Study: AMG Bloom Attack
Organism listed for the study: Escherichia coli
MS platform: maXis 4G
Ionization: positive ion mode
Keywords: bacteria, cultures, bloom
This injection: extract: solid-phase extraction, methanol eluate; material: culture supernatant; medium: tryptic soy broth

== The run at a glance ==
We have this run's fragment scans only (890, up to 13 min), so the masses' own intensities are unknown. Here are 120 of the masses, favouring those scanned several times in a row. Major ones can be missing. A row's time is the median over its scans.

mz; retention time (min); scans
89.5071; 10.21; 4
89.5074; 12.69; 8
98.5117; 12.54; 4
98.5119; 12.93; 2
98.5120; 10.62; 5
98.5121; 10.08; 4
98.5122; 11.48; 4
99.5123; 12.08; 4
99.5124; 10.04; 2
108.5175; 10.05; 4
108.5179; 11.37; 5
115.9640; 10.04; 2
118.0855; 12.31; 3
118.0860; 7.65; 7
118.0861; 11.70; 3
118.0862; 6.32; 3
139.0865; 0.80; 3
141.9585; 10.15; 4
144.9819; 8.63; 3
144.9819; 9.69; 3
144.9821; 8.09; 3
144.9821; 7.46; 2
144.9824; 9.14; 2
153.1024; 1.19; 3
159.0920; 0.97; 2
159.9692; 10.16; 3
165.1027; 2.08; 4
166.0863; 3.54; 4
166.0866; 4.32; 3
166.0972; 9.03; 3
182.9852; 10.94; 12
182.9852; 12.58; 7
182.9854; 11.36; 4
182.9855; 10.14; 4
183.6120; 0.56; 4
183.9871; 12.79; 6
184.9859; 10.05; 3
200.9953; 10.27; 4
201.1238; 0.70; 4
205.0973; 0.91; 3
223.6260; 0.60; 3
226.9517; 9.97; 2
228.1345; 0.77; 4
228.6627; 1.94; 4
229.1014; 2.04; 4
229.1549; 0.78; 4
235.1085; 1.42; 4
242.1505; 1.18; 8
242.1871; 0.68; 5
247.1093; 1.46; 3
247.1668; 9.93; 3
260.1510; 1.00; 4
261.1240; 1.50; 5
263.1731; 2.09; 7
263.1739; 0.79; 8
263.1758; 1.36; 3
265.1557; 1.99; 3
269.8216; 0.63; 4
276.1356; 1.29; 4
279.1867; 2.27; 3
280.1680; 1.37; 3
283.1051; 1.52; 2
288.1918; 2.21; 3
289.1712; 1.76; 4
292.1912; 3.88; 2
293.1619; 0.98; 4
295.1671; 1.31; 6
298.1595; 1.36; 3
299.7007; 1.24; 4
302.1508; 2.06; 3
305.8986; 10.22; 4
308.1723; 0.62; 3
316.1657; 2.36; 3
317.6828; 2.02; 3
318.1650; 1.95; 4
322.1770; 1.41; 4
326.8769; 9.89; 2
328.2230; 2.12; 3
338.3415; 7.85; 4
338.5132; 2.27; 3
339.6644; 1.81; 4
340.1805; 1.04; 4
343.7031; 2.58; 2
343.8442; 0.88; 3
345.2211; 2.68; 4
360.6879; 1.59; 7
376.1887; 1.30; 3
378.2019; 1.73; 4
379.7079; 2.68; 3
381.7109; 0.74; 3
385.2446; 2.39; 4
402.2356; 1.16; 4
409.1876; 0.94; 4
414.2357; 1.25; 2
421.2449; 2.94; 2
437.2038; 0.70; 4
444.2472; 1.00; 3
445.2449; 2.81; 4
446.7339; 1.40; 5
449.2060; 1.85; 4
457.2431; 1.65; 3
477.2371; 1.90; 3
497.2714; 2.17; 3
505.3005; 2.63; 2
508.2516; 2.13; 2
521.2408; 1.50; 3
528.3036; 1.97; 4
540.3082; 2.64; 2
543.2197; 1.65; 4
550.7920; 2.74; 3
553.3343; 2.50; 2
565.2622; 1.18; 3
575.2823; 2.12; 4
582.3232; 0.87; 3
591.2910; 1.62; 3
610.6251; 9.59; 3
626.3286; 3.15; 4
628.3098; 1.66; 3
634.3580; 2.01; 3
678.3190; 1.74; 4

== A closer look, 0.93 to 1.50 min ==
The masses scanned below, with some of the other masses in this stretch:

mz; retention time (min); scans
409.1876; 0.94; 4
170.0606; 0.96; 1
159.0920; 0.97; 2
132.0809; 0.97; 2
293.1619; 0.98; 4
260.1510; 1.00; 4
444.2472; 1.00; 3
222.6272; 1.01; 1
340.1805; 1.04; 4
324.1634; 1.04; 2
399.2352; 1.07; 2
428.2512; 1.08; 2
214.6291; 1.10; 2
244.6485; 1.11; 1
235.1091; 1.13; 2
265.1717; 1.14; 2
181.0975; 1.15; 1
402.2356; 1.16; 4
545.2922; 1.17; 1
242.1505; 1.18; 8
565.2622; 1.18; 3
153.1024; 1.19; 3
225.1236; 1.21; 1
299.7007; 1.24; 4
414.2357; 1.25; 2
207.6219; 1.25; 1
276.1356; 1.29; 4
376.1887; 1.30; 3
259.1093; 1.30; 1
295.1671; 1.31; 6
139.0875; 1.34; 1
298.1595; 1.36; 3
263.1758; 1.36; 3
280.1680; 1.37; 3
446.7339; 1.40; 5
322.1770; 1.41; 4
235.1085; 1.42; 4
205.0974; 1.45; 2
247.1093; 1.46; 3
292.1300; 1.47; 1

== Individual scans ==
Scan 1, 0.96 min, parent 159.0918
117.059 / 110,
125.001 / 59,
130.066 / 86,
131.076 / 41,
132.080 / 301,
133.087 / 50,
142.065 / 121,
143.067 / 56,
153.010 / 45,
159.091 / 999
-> Ion C10H11N2+, likely [M+H]+ of C10H10N2; structure open. Confidence 0.88. Class: Indoles and derivatives. A better scan would help confirm this.
Peak assignments: 159.091 precursor | 142.065 C10H8N+ loss of NH3 | 132.080 C9H10N+ loss of HCN | 130.066 C9H8N+ loss of CH3N
Structure candidates for C10H10N2 [M+H]+, most likely first: 1,2,3,4-tetrahydropyrrolo[2,3-b]indole, c1ccc2c3c([nH]c2c1)NCC3, p=35% | 3-(aziridin-2-yl)-1H-indole, c1ccc2c(C3CN3)c[nH]c2c1, p=13% | 2-(1H-indol-3-yl)ethanimine, N=CCc1c[nH]c2ccccc12, p=7% | other, p=45%

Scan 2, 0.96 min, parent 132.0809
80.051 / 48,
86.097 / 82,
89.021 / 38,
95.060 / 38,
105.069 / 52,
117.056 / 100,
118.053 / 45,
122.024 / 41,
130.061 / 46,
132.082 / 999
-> The ion is C9H10N+.

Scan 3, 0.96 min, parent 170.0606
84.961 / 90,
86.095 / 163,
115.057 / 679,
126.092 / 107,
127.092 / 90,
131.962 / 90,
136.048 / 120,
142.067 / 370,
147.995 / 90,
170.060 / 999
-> The ion is C11H8NO+. A better scan would help confirm this.

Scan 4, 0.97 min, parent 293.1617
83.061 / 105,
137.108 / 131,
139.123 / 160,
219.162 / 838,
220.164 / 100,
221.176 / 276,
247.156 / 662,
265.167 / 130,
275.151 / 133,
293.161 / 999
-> The ion is C14H21N4O3+. Confidence 0.99. Class: Carboxylic acids and derivatives.
Peak assignments: 293.161 precursor | 275.151 C14H19N4O2+ loss of H2O | 265.167 C13H21N4O2+ loss of CO | 247.156 C13H19N4O+ loss of CH2O2 | 221.176 C12H21N4+ loss of C2O3 | 139.123 C8H15N2+ | 137.108 C8H13N2+ | 83.061 C4H7N2+
Structure candidates for C14H20N4O3 [M+H]+, most likely first: CC(C)CC1NC=CN(C(Cc2cnc[nH]2)C(=O)O)C1=O (in silico), p=10% | other, p=90%

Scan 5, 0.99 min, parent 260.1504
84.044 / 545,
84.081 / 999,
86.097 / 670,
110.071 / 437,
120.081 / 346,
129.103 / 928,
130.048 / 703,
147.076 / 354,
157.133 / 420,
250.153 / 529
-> By mass alone: 86.097 C5H12N+, 84.081 C5H10N+. Possible markers: 86.097 (leucine or isoleucine immonium), 84.081 (lysine or pipecolate immonium).

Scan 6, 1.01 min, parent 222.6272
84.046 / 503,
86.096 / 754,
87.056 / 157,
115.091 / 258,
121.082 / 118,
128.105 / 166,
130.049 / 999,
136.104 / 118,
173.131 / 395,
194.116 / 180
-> Not annotated.

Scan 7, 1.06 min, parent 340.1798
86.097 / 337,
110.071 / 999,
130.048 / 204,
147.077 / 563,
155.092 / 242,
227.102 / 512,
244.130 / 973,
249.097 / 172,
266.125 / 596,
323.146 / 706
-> By mass alone: 86.097 C5H12N+. Possible markers: 86.097 (leucine or isoleucine immonium).

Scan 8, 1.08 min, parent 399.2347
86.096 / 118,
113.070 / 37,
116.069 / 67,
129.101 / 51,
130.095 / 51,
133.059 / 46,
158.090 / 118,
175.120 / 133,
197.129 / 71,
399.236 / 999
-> Tentatively Pyroglutamylisoleucylarginine, CCC(C)C(NC(=O)C1CCC(=O)N1)C(=O)NC(CCCN=C(N)N)C(=O)O or a related isomer (C17H30N6O5, [M+H]+). Confidence 0.58.
Peak assignments: 399.236 precursor | 197.129 C10H17N2O2+ | 129.101 C6H13N2O+ | 113.070 C5H9N2O+ | 86.096 C5H12N+

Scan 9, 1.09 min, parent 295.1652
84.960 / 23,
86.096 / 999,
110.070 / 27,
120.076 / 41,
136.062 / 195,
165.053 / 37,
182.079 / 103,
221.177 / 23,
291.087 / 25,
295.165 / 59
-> [M+H]+ of C15H22N2O4; probably H-Leu-Tyr-OH, CC(C)CC(N)C(=O)NC(Cc1ccc(O)cc1)C(=O)O or a near isomer. Confidence 0.75. Class: Carboxylic acids and derivatives.
Peak assignments: 295.165 precursor | 182.079 C9H12NO3+ | 86.096 C5H12N+
Structure candidates for C15H22N2O4 [M+H]+, most likely first: H-Leu-Tyr-OH, CC(C)CC(N)C(=O)NC(Cc1ccc(O)cc1)C(=O)O, p=24% | Ile-Tyr, CCC(C)C(N)C(=O)NC(Cc1ccc(O)cc1)C(=O)O, p=13% | other, p=63%

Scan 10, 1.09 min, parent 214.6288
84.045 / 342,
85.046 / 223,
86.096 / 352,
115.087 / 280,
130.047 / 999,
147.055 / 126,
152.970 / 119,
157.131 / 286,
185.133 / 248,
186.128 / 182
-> No annotation.

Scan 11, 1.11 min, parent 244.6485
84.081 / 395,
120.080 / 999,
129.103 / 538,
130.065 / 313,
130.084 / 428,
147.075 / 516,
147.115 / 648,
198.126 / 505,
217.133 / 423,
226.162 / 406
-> Unassigned.

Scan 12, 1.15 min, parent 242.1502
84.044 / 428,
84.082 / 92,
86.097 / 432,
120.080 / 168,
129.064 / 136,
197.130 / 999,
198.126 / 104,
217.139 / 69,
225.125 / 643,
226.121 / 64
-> The ion is C11H20N3O3+. Confidence 1.00. Class: Carboxylic acids and derivatives.
Peak assignments: 225.125 C11H17N2O3+ loss of NH3 | 129.064 C5H9N2O2+ | 120.080 C8H10N+ | 86.097 C5H12N+ | 84.082 C5H10N+ | 84.044 C4H6NO+

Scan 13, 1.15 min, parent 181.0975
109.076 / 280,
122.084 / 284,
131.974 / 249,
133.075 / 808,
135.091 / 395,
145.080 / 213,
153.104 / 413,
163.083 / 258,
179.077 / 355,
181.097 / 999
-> Best ion formula, uncertain: C9H13N2O2+.

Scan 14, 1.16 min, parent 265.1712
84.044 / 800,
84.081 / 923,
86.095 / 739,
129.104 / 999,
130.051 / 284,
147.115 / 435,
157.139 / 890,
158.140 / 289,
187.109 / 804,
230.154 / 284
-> By mass alone: 86.095 C5H12N+, 84.081 C5H10N+. Possible markers: 86.095 (leucine or isoleucine immonium), 84.081 (lysine or pipecolate immonium).

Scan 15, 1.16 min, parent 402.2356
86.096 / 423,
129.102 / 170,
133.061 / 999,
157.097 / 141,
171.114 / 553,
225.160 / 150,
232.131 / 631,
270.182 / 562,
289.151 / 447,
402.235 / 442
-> Ion C17H32N5O6+, likely [M+H]+ of C17H31N5O6; structure open. Confidence 0.78.
Peak assignments: 402.235 precursor | 270.182 C13H24N3O3+ | 225.160 C12H21N2O2+ | 171.114 C8H15N2O2+ | 157.097 C7H13N2O2+ | 133.061 C4H9N2O3+ | 129.102 C6H13N2O+ | 86.096 C5H12N+

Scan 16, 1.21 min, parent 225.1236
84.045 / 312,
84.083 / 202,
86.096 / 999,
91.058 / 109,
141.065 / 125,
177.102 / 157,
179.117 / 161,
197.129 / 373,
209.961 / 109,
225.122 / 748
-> Best ion formula, uncertain: C11H17N2O3+. Confidence 0.84.
Peak assignments: 225.122 precursor | 197.129 C10H17N2O2+ loss of CO | 179.117 C10H15N2O+ loss of CH2O2 | 177.102 C10H13N2O+ loss of CH4O2 | 141.065 C6H9N2O2+ loss of C5H8O | 86.096 C5H12N+ | 84.045 C4H6NO+
Structure candidates, most likely first: Pyroglutamylleucine, CC(C)CC(NC(=O)C1CCC(=O)N1)C(=O)O as [M+H-H2O]+, p=8% | 1-[3-(dimethylamino)propyl]-4-oxopyridine-3-carboxylic acid, CN(C)CCCn1ccc(=O)c(C(=O)O)c1 as [M+H]+, p=3% | other, p=89%

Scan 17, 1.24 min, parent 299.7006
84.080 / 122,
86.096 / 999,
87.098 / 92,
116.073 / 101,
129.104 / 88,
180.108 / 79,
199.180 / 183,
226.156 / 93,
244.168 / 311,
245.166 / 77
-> By mass alone: 86.096 C5H12N+, 84.080 C5H10N+. Possible markers: 86.096 (leucine or isoleucine immonium).

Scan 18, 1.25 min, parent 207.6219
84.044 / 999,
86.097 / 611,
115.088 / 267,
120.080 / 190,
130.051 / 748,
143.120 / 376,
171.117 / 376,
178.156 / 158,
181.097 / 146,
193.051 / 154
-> Unknown.

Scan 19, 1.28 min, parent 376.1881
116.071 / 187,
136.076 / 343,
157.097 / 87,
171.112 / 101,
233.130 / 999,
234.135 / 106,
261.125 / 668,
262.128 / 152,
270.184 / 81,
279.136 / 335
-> [M+H]+ of C19H25N3O5; probably Pro-Tyr-Pro, O=C(NC(Cc1ccc(O)cc1)C(=O)N1CCCC1C(=O)O)C1CCCN1 or a near isomer. Confidence 0.72.
Peak assignments: 270.184 C18H24NO+ | 171.112 C8H15N2O2+ | 157.097 C7H13N2O2+ | 136.076 C8H10NO+ | 116.071 C5H10NO2+

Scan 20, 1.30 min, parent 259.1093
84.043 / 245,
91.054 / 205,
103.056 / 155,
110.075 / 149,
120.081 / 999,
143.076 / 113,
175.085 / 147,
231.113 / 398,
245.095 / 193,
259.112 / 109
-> Best ion formula, uncertain: C14H15N2O3+. A better scan would help confirm this. Confidence 0.73.
Peak assignments: 231.113 C13H15N2O2+ loss of CO | 175.085 C10H11N2O+ loss of C4H4O2 | 120.081 C8H10N+ | 91.054 C7H7+ | 84.043 C4H6NO+

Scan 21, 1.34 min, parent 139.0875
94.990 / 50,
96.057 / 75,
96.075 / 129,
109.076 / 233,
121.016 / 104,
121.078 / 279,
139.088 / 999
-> Precursor loses CH2O to 109.076. By mass alone: 109.076 C6H9N2+.

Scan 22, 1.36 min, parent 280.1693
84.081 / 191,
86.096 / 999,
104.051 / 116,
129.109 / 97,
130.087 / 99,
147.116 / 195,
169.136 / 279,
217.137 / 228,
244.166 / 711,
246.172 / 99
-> By mass alone: 130.087 C6H12NO2+, 86.096 C5H12N+, 84.081 C5H10N+. Possible markers: 86.096 (leucine or isoleucine immonium), 84.081 (lysine or pipecolate immonium).

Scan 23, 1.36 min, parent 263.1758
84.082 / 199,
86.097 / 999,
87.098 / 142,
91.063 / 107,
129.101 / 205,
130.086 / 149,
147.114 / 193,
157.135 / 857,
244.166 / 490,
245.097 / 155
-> By mass alone: 86.097 C5H12N+, 84.082 C5H10N+. Possible markers: 86.097 (leucine or isoleucine immonium), 84.082 (lysine or pipecolate immonium).

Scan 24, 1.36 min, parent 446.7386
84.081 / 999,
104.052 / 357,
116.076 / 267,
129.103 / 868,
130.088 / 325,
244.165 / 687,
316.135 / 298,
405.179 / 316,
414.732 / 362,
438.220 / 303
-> By mass alone: 84.081 C5H10N+. Possible markers: 84.081 (lysine or pipecolate immonium).

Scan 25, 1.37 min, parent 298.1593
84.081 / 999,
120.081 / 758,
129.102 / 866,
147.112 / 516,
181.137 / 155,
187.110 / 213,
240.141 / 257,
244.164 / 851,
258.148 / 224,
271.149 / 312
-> Precursor loses HCN to 271.149. By mass alone: 120.081 C8H10N+, 84.081 C5H10N+. Possible markers: 120.081 (phenylalanine immonium), 84.081 (lysine or pipecolate immonium).

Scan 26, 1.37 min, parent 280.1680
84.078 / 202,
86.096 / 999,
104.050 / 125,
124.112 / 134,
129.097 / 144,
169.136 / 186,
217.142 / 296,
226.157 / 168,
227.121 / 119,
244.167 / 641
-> By mass alone: 86.096 C5H12N+. Possible markers: 86.096 (leucine or isoleucine immonium). Tentative formulas, best first: C14H22N3O3+, score 0.16.

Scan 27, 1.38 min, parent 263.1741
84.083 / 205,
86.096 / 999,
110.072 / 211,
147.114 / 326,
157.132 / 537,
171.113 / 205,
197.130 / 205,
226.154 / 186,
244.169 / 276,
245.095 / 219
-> By mass alone: 86.096 C5H12N+. Possible markers: 86.096 (leucine or isoleucine immonium). Tentative formulas, best first: C15H23N2O2+, score 0.18.

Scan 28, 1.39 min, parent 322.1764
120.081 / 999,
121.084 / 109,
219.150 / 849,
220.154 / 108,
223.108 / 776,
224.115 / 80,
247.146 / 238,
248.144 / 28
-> [M+H]+ of C16H23N3O4; probably Val-Phe-Gly, CC(C)C(N)C(=O)NC(Cc1ccccc1)C(=O)NCC(=O)O or a near isomer. Confidence 0.79. Class: Polypeptides.
Peak assignments: 247.146 C14H19N2O2+ loss of C2H5NO2 | 223.108 C11H15N2O3+ loss of C5H9NO | 219.150 C13H19N2O+ | 120.081 C8H10N+

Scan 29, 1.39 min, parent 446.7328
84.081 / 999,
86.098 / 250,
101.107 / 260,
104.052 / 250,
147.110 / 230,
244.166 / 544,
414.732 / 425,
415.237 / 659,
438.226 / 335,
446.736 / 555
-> By mass alone: 101.107 C5H13N2+, 86.098 C5H12N+, 84.081 C5H10N+. Possible markers: 86.098 (leucine or isoleucine immonium), 84.081 (lysine or pipecolate immonium).

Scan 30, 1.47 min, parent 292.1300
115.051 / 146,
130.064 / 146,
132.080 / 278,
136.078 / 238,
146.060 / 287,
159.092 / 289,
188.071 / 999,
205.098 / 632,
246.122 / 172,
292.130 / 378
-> [M+H]+ of C14H17N3O4; probably NC(CO)C(=O)NC(Cc1c[nH]c2ccccc12)C(=O)O or a near isomer. Confidence 0.71. Class: Carboxylic acids and derivatives.
Peak assignments: 292.130 precursor | 246.122 C13H16N3O2+ loss of CH2O2 | 205.098 C11H13N2O2+ loss of C3H5NO2 | 188.071 C11H10NO2+ | 159.092 C10H11N2+ | 146.060 C9H8NO+ | 132.080 C9H10N+ | 130.064 C9H8N+ | 115.051 C4H7N2O2+

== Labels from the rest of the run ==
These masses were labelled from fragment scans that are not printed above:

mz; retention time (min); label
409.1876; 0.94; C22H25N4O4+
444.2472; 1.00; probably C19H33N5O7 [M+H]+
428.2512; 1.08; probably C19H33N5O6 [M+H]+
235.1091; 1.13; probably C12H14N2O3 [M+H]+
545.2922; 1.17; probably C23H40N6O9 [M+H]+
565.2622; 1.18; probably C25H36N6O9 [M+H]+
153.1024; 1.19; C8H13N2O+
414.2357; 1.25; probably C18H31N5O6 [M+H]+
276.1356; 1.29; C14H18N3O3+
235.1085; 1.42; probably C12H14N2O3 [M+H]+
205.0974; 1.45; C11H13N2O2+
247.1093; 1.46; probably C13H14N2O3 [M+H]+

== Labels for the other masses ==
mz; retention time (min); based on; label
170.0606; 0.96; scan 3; probably C11H8NO+
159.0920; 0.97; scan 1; probably C10H10N2 [M+H]+
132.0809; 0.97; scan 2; probably C9H10N+
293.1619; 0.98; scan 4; C14H21N4O3+
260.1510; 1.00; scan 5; not assigned
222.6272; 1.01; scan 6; not assigned
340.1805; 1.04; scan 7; not assigned
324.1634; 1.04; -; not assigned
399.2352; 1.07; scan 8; tentatively Pyroglutamylisoleucylarginine or an isomer, C17H30N6O5 [M+H]+
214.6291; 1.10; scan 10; not assigned
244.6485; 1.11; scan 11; not assigned
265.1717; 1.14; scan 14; not assigned
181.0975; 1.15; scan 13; tentatively C9H13N2O2+
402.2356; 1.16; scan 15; probably C17H31N5O6 [M+H]+
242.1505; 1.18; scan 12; C11H20N3O3+
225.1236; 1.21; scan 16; tentatively C11H17N2O3+
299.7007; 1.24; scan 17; not assigned
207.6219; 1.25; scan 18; not assigned
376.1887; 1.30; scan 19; likely Pro-Tyr-Pro or an isomer, C19H25N3O5 [M+H]+
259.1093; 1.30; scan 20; tentatively C14H15N2O3+
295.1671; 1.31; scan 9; likely H-Leu-Tyr-OH or an isomer, C15H22N2O4 [M+H]+
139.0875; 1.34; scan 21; not assigned
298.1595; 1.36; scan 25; not assigned
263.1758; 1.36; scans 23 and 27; not assigned
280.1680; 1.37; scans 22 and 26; not assigned
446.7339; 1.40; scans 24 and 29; not assigned
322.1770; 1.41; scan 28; likely Val-Phe-Gly or an isomer, C16H23N3O4 [M+H]+
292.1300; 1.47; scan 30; likely NC(CO)C(=O)NC(Cc1c[nH]c2ccccc12)C(=O)O or an isomer, C14H17N3O4 [M+H]+